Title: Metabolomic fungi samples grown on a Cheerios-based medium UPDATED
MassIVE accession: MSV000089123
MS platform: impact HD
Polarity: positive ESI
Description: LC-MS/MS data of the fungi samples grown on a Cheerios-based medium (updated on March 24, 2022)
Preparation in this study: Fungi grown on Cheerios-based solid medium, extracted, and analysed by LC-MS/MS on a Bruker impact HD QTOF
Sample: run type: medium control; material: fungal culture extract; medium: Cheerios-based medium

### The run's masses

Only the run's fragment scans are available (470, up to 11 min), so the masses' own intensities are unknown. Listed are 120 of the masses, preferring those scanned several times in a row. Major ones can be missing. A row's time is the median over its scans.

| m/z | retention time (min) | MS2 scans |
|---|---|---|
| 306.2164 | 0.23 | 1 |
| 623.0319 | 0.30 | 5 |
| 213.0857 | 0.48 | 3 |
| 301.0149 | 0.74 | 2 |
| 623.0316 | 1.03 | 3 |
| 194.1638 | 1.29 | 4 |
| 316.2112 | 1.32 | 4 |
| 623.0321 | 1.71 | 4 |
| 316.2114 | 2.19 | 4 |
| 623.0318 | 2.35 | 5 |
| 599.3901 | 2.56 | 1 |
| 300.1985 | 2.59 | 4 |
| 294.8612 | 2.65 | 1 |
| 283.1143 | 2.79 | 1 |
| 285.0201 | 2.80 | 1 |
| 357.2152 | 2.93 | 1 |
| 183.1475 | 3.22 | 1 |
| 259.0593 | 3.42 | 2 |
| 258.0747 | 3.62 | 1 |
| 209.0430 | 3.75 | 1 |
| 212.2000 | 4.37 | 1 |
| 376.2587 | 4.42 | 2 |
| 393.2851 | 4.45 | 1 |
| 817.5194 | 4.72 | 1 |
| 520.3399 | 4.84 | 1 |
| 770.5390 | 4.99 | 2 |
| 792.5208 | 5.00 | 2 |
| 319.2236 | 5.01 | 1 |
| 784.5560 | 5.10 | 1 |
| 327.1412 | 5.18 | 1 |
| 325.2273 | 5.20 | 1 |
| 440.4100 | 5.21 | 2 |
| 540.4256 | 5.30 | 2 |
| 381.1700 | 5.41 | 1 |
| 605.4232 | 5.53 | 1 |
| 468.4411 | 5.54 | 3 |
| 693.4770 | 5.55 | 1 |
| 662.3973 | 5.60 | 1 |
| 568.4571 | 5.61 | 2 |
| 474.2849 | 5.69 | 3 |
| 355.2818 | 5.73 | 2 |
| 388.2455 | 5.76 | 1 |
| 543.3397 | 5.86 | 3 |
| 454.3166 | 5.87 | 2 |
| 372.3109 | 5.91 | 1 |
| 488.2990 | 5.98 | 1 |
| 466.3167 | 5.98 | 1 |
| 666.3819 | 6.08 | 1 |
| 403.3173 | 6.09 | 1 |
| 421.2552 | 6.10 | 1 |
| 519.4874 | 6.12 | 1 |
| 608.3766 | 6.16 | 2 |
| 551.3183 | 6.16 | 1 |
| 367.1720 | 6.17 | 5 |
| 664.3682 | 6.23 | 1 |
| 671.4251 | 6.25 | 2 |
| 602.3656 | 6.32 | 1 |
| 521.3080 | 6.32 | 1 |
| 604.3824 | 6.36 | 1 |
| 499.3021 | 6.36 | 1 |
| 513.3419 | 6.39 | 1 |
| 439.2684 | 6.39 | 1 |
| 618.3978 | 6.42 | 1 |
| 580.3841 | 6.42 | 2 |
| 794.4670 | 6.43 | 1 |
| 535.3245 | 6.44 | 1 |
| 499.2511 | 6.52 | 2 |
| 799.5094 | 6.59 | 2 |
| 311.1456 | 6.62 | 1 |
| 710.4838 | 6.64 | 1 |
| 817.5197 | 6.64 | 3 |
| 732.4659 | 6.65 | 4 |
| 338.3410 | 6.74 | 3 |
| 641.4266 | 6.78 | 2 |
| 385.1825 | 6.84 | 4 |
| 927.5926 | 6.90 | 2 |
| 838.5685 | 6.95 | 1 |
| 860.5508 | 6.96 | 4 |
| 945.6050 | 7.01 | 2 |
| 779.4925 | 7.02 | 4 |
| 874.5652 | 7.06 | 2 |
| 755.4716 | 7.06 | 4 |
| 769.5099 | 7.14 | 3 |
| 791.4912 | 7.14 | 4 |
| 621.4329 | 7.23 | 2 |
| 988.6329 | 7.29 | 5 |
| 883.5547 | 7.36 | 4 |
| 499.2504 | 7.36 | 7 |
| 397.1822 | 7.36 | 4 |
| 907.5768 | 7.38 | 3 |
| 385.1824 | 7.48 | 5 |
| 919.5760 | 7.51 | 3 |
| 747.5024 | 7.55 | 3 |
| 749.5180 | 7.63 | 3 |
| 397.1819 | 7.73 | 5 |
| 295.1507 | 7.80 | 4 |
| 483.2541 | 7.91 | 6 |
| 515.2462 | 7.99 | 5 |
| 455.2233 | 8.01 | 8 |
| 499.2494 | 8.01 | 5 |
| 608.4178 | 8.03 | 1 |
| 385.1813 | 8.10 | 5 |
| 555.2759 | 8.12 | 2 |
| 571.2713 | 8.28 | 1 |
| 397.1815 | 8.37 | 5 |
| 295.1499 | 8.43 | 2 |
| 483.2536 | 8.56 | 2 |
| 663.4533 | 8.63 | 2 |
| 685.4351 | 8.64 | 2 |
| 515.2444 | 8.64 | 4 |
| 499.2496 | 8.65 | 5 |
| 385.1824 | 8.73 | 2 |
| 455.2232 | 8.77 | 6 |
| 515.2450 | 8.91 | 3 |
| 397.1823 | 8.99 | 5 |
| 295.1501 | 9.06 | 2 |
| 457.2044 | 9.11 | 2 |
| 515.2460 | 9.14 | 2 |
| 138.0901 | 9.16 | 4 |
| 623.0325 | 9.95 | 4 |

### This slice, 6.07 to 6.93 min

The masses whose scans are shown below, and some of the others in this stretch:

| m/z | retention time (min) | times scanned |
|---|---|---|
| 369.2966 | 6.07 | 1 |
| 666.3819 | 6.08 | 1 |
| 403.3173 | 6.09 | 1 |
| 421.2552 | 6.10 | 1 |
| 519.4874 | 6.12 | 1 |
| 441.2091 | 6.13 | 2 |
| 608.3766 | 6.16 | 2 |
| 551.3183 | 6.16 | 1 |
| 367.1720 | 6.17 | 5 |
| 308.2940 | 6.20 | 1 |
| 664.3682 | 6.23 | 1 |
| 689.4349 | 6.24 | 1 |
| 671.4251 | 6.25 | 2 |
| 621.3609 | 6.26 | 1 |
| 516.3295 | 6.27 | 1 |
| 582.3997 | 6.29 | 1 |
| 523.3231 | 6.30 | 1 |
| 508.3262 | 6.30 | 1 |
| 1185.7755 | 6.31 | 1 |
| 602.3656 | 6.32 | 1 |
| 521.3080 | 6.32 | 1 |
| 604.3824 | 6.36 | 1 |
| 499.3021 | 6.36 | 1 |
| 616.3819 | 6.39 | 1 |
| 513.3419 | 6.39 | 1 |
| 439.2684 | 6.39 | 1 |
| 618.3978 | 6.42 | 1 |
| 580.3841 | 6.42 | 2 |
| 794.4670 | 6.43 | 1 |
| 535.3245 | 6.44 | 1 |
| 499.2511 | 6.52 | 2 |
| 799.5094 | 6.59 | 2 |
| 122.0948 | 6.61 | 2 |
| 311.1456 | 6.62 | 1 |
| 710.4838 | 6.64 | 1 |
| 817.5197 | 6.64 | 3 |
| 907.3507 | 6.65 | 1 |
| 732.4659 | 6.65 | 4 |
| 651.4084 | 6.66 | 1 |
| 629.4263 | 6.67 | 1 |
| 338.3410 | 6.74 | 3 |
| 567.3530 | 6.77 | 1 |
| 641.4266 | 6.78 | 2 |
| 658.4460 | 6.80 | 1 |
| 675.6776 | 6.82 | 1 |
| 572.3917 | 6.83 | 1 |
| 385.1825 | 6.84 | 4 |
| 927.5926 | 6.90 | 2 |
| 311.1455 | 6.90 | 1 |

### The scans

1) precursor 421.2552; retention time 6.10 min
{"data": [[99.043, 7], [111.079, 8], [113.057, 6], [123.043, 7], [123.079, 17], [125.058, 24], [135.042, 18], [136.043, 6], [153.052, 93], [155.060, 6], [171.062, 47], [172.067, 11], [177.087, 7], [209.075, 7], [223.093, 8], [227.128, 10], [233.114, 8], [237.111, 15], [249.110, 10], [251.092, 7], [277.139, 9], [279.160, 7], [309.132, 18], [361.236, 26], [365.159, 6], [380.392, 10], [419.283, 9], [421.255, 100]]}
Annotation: Ion formula probably C22H38NaO6+. Confidence 0.66.
Fragment ions:
- 421.255 = precursor
- 361.236 = C22H33O4+
- 277.139 = C14H22NaO4+
- 249.110 = C12H18NaO4+
- 233.114 = C12H18NaO3+
- 227.128 = C12H19O4+
- 177.087 = C9H14NaO2+
- 125.058 = C7H9O2+
- 123.079 = C8H11O+
- 111.079 = C7H11O+
- 99.043 = C5H7O2+

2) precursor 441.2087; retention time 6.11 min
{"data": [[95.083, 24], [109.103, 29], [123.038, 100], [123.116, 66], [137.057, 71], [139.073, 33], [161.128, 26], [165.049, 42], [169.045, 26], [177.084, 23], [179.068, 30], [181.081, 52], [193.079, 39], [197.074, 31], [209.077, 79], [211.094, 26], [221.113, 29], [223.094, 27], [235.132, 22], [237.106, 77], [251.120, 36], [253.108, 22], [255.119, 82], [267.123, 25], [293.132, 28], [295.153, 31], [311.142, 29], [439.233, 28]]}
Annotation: C20H34NaO9+; most likely C20H34O9 as [M+Na]+. No structure assigned. This scan alone may not settle the call. Confidence 0.71.
Fragment ions:
- 311.142 = C14H24NaO6+
- 295.153 = C16H23O5+
- 293.132 = C14H22NaO5+
- 235.132 = C14H19O3+
- 221.113 = C11H18NaO3+
- 169.045 = C6H10NaO4+
- 165.049 = C7H10NaO3+
- 123.116 = C9H15+

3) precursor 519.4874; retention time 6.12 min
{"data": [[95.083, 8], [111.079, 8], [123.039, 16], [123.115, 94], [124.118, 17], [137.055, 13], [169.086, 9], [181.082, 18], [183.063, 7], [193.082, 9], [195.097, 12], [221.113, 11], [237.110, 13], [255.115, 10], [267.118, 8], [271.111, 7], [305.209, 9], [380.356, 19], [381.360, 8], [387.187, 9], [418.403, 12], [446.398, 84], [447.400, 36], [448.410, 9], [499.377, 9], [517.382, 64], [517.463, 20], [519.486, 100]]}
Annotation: C33H63N2O2+; most likely C33H62N2O2 as [M+H]+. No structure assigned. This scan alone may not settle the call. Confidence 0.74.
Fragment ions:
- 519.486 = precursor
- 448.410 = C29H54NO2+ loss of C4H9N
- 446.398 = C29H52NO2+ loss of C4H11N
- 418.403 = C28H52NO+
- 123.115 = C9H15+
- 111.079 = C7H11O+
Possible structures for C33H62N2O2 [M+H]+ (probability):
- CCCCCCCCCCCCCCCCCCCCC1CC(=O)N(C2CC(C)(C)NC(C)(C)C2)C1=O (in silico): 0.13
- not listed: 0.87

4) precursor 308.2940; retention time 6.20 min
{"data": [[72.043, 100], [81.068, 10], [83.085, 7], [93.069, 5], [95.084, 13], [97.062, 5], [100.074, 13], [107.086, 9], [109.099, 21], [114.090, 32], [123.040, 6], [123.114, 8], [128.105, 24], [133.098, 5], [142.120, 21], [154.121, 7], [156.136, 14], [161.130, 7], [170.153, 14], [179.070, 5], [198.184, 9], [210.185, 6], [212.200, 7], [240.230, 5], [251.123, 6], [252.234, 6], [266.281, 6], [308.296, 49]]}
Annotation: A weak lead: FA 18:2 amide of dimethylamine, C20H37NO, [M+H]+. Confidence 0.58.
Fragment ions:
- 308.296 = precursor
- 266.281 = C18H36N+ loss of C2H2O
- 240.230 = C15H30NO+ loss of C5H8
- 212.200 = C13H26NO+ loss of C7H12
- 210.185 = C13H24NO+ loss of C7H14
- 198.184 = C12H24NO+
- 170.153 = C10H20NO+
- 161.130 = C12H17+
- 156.136 = C9H18NO+
- 154.121 = C9H16NO+
- 142.120 = C8H16NO+
- 133.098 = C10H13+
- 128.105 = C7H14NO+
- 123.114 = C9H15+
- 114.090 = C6H12NO+
- 109.099 = C8H13+
- 107.086 = C8H11+
- 100.074 = C5H10NO+
- 95.084 = C7H11+
- 93.069 = C7H9+
- 83.085 = C6H11+
- 81.068 = C6H9+
- 72.043 = C3H6NO+

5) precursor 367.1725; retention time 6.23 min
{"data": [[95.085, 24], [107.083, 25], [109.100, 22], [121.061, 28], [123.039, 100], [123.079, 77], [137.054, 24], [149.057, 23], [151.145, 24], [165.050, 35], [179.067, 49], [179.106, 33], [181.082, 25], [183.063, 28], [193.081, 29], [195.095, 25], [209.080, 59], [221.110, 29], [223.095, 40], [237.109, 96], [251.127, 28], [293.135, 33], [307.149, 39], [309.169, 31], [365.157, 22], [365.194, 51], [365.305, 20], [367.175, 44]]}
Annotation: Ion formula probably C19H27O7+. This scan alone may not settle the call. Confidence 0.77.
Fragment ions:
- 367.175 = precursor
- 309.169 = C17H25O5+ loss of C2H2O2
- 307.149 = C17H23O5+ loss of C2H4O2
- 293.135 = C16H21O5+ loss of C3H6O2
- 251.127 = C14H19O4+
- 223.095 = C12H15O4+
- 183.063 = C9H11O4+
- 179.106 = C11H15O2+
- 179.067 = C10H11O3+
- 123.079 = C8H11O+
- 109.100 = C8H13+
- 107.083 = C8H11+
- 95.085 = C7H11+

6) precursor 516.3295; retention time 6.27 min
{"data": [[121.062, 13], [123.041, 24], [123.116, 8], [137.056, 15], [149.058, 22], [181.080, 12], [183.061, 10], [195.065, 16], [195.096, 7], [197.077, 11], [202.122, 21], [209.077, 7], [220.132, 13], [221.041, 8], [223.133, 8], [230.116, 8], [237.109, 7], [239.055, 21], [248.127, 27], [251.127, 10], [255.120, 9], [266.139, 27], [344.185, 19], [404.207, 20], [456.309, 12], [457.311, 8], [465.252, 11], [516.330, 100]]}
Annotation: C28H47NNaO6+; most likely C28H47NO6 as [M+Na]+. No structure assigned. This scan alone may not settle the call. Confidence 0.86.
Fragment ions:
- 516.330 = precursor
- 456.309 = C28H42NO4+
- 266.139 = C14H20NO4+
- 251.127 = C14H19O4+
- 248.127 = C14H18NO3+
- 230.116 = C14H16NO2+
- 223.133 = C13H19O3+
- 220.132 = C13H18NO2+
- 202.122 = C13H16NO+
- 197.077 = C8H14NaO4+
- 195.096 = C9H16NaO3+
- 195.065 = C10H11O4+
- 183.061 = C7H12NaO4+
- 149.058 = C9H9O2+
- 123.116 = C9H15+

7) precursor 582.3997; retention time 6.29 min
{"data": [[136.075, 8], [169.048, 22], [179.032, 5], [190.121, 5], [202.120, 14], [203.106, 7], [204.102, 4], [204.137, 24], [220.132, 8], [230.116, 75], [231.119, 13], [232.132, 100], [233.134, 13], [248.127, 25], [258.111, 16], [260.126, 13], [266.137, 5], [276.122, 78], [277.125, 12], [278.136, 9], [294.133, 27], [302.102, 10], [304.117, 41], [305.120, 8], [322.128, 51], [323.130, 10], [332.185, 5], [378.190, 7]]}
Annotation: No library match. Formula candidates: C32H56NO8+, score 0.60. Under C32H56NO8+: fragments: 304.117 C16H18NO5+, 302.102 C16H16NO5+, 294.133 C15H20NO5+, 278.136 C15H20NO4+, 276.122 C15H18NO4+, 266.137 C14H20NO4+, 260.126 C15H18NO3+, 258.111 C15H16NO3+, 248.127 C14H18NO3+, 232.132 C14H18NO2+, 230.116 C14H16NO2+, 220.132 C13H18NO2+, 204.137 C13H18NO+, 203.106 C13H15O2+, 202.120 C13H16NO+, 190.121 C12H16NO+, 179.032 C9H7O4+, 169.048 C8H9O4+.

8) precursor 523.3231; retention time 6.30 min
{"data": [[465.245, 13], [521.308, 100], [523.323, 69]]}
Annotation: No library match. Formula candidates: C29H47O8+, score 0.42.

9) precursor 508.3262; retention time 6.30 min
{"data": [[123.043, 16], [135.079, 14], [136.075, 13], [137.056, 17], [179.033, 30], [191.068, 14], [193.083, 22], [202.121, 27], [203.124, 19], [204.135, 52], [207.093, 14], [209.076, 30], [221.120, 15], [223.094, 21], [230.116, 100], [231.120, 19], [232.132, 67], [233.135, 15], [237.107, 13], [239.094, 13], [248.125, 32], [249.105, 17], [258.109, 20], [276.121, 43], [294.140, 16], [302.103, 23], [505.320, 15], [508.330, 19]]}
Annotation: Ion formula probably C28H46NO7+. Confidence 0.60.
Fragment ions:
- 276.121 = C15H18NO4+
- 258.109 = C15H16NO3+
- 248.125 = C14H18NO3+
- 232.132 = C14H18NO2+
- 230.116 = C14H16NO2+
- 223.094 = C12H15O4+
- 204.135 = C13H18NO+
- 203.124 = C10H19O4+
- 202.121 = C13H16NO+
- 193.083 = C11H13O3+
- 191.068 = C11H11O3+
- 179.033 = C9H7O4+
- 136.075 = C8H10NO+
- 135.079 = C9H11O+

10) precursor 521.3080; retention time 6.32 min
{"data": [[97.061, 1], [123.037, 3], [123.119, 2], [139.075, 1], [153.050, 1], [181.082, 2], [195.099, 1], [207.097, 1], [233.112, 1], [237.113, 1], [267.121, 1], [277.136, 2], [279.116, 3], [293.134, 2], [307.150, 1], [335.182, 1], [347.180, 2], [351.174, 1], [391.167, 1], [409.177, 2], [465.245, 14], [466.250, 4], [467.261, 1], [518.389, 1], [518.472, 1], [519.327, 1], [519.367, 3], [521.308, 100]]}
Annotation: C27H46NaO8+; most likely C27H46O8 as [M+Na]+. No structure assigned. This scan alone may not settle the call. Confidence 0.79.
Fragment ions:
- 521.308 = precursor
- 465.245 = C23H38NaO8+ loss of C4H8
- 409.177 = C19H30NaO8+
- 391.167 = C19H28NaO7+
- 347.180 = C18H28NaO5+
- 267.121 = C14H19O5+
- 233.112 = C12H18NaO3+
- 207.097 = C10H16NaO3+
- 153.050 = C6H10NaO3+
- 139.075 = C8H11O2+
- 97.061 = C4H10NaO+

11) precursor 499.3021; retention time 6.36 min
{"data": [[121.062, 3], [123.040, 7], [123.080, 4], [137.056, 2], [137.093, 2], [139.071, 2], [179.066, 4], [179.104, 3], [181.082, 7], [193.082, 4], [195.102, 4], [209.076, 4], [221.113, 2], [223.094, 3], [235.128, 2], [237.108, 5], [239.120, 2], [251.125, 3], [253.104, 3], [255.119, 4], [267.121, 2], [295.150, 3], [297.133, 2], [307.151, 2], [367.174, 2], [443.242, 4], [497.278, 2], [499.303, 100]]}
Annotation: Ion formula probably C28H44NaO6+. This scan alone may not settle the call. Confidence 0.71.
Fragment ions:
- 499.303 = precursor
- 297.133 = C15H21O6+
- 267.121 = C14H19O5+
- 193.082 = C9H14NaO3+
- 179.066 = C8H12NaO3+
- 139.071 = C6H12NaO2+
- 123.080 = C8H11O+
- 121.062 = C6H10NaO+

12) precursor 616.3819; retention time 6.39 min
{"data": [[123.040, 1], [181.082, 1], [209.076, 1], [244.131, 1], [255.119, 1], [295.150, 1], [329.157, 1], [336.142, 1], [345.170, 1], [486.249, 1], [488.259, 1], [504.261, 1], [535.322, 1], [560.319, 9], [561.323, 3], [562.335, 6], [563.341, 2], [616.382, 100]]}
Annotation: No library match. Formula candidates: C33H55NNaO8+, score 0.10. Losses from the precursor: C4H8 to 560.319.

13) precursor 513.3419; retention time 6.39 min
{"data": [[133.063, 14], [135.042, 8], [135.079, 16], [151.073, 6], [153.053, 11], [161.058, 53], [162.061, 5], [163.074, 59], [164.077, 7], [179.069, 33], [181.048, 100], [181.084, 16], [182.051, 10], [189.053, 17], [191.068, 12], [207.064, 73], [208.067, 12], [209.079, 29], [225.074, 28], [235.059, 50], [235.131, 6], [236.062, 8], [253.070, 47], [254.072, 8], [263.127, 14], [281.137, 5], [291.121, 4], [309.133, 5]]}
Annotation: C28H49O8+; most likely C28H48O8 as [M+H]+. No structure assigned. Confidence 0.86.
Fragment ions:
- 281.137 = C15H21O5+
- 263.127 = C15H19O4+
- 253.070 = C12H13O6+
- 235.131 = C14H19O3+
- 235.059 = C12H11O5+
- 225.074 = C11H13O5+
- 207.064 = C11H11O4+
- 191.068 = C11H11O3+
- 189.053 = C11H9O3+
- 181.048 = C9H9O4+
- 179.069 = C10H11O3+
- 163.074 = C10H11O2+
- 161.058 = C10H9O2+
- 153.053 = C8H9O3+
- 151.073 = C9H11O2+
- 135.079 = C9H11O+
- 135.042 = C8H7O2+
- 133.063 = C9H9O+

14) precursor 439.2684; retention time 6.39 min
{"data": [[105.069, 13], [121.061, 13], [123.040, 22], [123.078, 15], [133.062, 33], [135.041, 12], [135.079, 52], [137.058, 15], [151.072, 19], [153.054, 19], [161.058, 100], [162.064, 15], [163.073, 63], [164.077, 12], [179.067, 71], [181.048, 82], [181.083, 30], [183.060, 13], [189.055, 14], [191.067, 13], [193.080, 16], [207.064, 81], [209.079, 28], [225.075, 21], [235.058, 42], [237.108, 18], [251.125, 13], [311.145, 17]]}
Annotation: C24H39O7+; most likely C24H38O7 as [M+H]+. No structure assigned. Confidence 0.77.
Fragment ions:
- 311.145 = C16H23O6+
- 251.125 = C14H19O4+
- 235.058 = C12H11O5+
- 225.075 = C11H13O5+
- 207.064 = C11H11O4+
- 191.067 = C11H11O3+
- 181.048 = C9H9O4+
- 179.067 = C10H11O3+
- 163.073 = C10H11O2+
- 161.058 = C10H9O2+
- 153.054 = C8H9O3+
- 135.079 = C9H11O+
- 135.041 = C8H7O2+
- 133.062 = C9H9O+
- 123.078 = C8H11O+
- 105.069 = C8H9+

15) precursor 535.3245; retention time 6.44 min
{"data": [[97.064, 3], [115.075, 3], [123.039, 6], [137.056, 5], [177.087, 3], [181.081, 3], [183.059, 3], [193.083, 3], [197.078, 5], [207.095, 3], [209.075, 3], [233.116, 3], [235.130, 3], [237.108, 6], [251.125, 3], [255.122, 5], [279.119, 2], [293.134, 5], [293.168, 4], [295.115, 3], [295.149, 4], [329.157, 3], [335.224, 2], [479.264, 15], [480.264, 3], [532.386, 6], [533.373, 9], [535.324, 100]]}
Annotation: Comes out with scan 13, and together they fit one molecule, C28H48O8, as [M+H]+ there and [M+Na]+ here. So this ion is probably C28H48NaO8+.
Fragment ions:
- 535.324 = precursor
- 293.168 = C15H26NaO4+
- 255.122 = C13H19O5+
- 233.116 = C14H17O3+
- 183.059 = C7H12NaO4+
- 177.087 = C9H14NaO2+
- 115.075 = C6H11O2+
- 97.064 = C6H9O+

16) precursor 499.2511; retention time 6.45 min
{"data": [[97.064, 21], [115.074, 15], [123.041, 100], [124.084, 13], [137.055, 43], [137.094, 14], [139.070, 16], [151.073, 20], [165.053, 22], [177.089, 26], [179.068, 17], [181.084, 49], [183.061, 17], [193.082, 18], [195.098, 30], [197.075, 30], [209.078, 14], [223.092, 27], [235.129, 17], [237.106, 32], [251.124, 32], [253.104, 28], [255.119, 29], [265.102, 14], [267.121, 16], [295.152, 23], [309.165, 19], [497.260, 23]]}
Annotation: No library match. Formula candidates: C23H40NaO10+, score 0.11.

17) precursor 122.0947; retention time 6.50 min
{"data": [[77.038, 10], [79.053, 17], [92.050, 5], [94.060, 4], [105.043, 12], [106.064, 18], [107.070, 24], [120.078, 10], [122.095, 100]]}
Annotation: C8H12N+; most likely C8H11N as [M+H]+. No structure assigned.

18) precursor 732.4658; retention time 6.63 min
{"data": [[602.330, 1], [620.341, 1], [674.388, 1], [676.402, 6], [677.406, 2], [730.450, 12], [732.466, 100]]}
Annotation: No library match. Formula candidates: C41H66NO10+, score 0.16. Losses from the precursor: C4H8 to 676.402.

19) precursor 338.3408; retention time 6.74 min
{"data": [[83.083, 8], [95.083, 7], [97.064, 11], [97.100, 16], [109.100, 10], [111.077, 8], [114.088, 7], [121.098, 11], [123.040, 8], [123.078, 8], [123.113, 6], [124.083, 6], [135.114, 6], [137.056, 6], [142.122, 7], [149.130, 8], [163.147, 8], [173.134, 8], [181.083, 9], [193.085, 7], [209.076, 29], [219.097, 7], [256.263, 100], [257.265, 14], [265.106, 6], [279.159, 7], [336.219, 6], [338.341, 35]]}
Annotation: C22H44NO+; most likely C22H43NO as [M+H]+. No structure assigned. This scan alone may not settle the call. Confidence 0.80.
Fragment ions:
- 338.341 = precursor
- 256.263 = C16H34NO+ loss of C6H10
- 163.147 = C12H19+
- 149.130 = C11H17+
- 142.122 = C8H16NO+
- 123.078 = C8H11O+
- 109.100 = C8H13+
- 97.100 = C7H13+
- 97.064 = C6H9O+
- 95.083 = C7H11+

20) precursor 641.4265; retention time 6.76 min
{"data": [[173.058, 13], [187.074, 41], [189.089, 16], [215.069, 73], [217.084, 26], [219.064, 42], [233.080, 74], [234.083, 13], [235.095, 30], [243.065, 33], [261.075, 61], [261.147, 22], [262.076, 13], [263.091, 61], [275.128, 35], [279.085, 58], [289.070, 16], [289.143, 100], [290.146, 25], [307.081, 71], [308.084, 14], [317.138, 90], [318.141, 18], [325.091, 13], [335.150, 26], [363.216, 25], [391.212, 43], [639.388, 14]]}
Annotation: Ion formula probably C35H61O10+. This ion alone may not settle the call. Confidence 0.53.
Fragment ions:
- 363.216 = C21H31O5+
- 335.150 = C18H23O6+
- 325.091 = C15H17O8+
- 307.081 = C15H15O7+
- 289.143 = C17H21O4+
- 289.070 = C15H13O6+
- 279.085 = C14H15O6+
- 275.128 = C16H19O4+
- 263.091 = C14H15O5+
- 261.147 = C16H21O3+
- 261.075 = C14H13O5+
- 243.065 = C14H11O4+
- 235.095 = C13H15O4+
- 233.080 = C13H13O4+
- 219.064 = C12H11O4+
- 217.084 = C13H13O3+
- 215.069 = C13H11O3+
- 189.089 = C12H13O2+
- 187.074 = C12H11O2+
- 173.058 = C11H9O2+

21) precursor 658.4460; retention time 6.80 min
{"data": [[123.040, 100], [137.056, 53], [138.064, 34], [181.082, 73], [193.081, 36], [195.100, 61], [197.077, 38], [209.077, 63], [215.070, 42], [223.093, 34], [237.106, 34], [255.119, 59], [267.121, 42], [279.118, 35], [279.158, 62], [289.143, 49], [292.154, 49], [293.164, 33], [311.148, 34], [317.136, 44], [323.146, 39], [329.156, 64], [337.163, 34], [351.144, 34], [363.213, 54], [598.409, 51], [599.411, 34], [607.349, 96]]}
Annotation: Ion formula probably C35H64NO10+. This ion alone may not settle the call. Confidence 0.67.
Fragment ions:
- 599.411 = C33H59O9+ loss of C2H5NO
- 337.163 = C18H25O6+
- 329.156 = C16H25O7+
- 323.146 = C17H23O6+
- 317.136 = C18H21O5+
- 311.148 = C16H23O6+
- 292.154 = C16H22NO4+
- 279.158 = C16H23O4+
- 279.118 = C15H19O5+
- 267.121 = C14H19O5+
- 255.119 = C13H19O5+
- 223.093 = C12H15O4+
- 215.070 = C13H11O3+
- 197.077 = C10H13O4+
- 195.100 = C11H15O3+

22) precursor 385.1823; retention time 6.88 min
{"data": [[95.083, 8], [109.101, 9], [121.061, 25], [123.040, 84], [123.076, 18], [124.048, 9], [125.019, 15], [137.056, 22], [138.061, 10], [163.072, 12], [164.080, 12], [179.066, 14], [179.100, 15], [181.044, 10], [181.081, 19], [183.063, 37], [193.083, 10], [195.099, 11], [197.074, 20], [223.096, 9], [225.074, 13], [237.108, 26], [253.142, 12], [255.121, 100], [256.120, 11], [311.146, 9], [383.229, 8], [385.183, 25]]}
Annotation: Ion formula probably C17H30NaO8+. Confidence 0.60.
Fragment ions:
- 385.183 = precursor
- 255.121 = C13H19O5+
- 253.142 = C14H21O4+
- 181.044 = C7H10NaO4+
- 179.066 = C8H12NaO3+
- 163.072 = C8H12NaO2+
- 125.019 = C4H6NaO3+
- 123.076 = C6H12NaO+
- 121.061 = C6H10NaO+
- 109.101 = C8H13+

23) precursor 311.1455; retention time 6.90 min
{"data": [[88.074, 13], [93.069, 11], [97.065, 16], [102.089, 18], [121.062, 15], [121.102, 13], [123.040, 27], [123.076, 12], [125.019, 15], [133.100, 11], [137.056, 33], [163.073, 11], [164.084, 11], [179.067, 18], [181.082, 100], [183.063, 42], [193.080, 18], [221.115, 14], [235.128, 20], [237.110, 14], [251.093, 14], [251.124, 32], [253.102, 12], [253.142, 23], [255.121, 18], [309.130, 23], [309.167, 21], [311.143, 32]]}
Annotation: Ion formula probably C14H24NaO6+. This scan alone may not settle the call. Confidence 0.80.
Fragment ions:
- 311.143 = precursor
- 253.142 = C14H21O4+
- 253.102 = C11H18NaO5+ loss of C3H6O
- 251.124 = C12H20NaO4+ loss of C2H4O2
- 235.128 = C12H20NaO3+ loss of C2H4O3
- 179.067 = C8H12NaO3+
- 163.073 = C10H11O2+
- 133.100 = C10H13+
- 125.019 = C4H6NaO3+
- 123.076 = C6H12NaO+
- 121.102 = C9H13+
- 121.062 = C6H10NaO+
- 97.065 = C6H9O+
- 93.069 = C7H9+

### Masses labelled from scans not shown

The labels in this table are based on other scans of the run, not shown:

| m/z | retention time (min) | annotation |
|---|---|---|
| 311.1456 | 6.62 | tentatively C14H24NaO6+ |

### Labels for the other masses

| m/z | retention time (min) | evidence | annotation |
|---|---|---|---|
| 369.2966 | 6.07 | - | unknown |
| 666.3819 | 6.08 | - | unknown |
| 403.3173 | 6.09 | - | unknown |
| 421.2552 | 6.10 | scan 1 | tentatively C22H38NaO6+ |
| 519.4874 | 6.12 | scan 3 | probably C33H62N2O2 [M+H]+ |
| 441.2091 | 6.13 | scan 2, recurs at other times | probably C20H34O9 [M+Na]+ (perhaps background, or a peak's tail) |
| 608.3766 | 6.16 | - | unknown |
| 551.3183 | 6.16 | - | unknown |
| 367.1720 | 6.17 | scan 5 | tentatively C19H27O7+ |
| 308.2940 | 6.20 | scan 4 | tentatively FA 18:2 amide of dimethylamine, C20H37NO [M+H]+ |
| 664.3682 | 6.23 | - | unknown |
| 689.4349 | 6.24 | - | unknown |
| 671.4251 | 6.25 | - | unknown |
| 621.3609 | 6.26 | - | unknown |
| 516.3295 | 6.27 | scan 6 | probably C28H47NO6 [M+Na]+ |
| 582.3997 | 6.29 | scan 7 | unknown |
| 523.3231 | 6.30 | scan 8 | unknown |
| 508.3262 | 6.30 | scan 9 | tentatively C28H46NO7+ |
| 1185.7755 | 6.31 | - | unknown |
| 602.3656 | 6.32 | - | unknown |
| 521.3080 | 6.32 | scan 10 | probably C27H46O8 [M+Na]+ |
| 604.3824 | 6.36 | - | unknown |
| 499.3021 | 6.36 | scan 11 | tentatively C28H44NaO6+ |
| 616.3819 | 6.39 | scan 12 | unknown |
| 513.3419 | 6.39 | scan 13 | probably C28H48O8 [M+H]+ |
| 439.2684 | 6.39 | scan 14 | probably C24H38O7 [M+H]+ |
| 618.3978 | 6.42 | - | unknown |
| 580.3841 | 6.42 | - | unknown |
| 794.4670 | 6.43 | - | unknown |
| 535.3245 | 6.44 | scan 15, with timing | probably [M+Na]+ of the molecule that gives 513.3419 (C28H48O8) |
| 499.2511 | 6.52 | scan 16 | unknown |
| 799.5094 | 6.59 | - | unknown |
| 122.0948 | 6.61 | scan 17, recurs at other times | probably C8H11N [M+H]+ (perhaps background, or a peak's tail) |
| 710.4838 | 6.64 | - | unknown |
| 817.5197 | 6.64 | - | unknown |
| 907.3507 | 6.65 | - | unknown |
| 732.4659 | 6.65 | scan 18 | unknown |
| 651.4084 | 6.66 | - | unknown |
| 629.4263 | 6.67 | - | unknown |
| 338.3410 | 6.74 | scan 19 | probably C22H43NO [M+H]+ |
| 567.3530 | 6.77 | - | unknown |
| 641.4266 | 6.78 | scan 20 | tentatively C35H61O10+ |
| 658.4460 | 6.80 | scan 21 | tentatively C35H64NO10+ |
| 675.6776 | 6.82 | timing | probably [2M+H]+ of the molecule that gives 338.3410 (C22H43NO) |
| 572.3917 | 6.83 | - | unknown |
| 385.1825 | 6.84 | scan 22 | tentatively C17H30NaO8+ |
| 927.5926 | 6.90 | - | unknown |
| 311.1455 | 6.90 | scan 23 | tentatively C14H24NaO6+ |

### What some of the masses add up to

- At 6.39 min, 2 masses probably come from one molecule, C28H48O8: 513.3419 [M+H]+ and 535.3245 [M+Na]+.
- At 6.74 min, 2 masses probably come from one molecule, C22H43NO: 338.3410 [M+H]+ and 675.6776 [2M+H]+.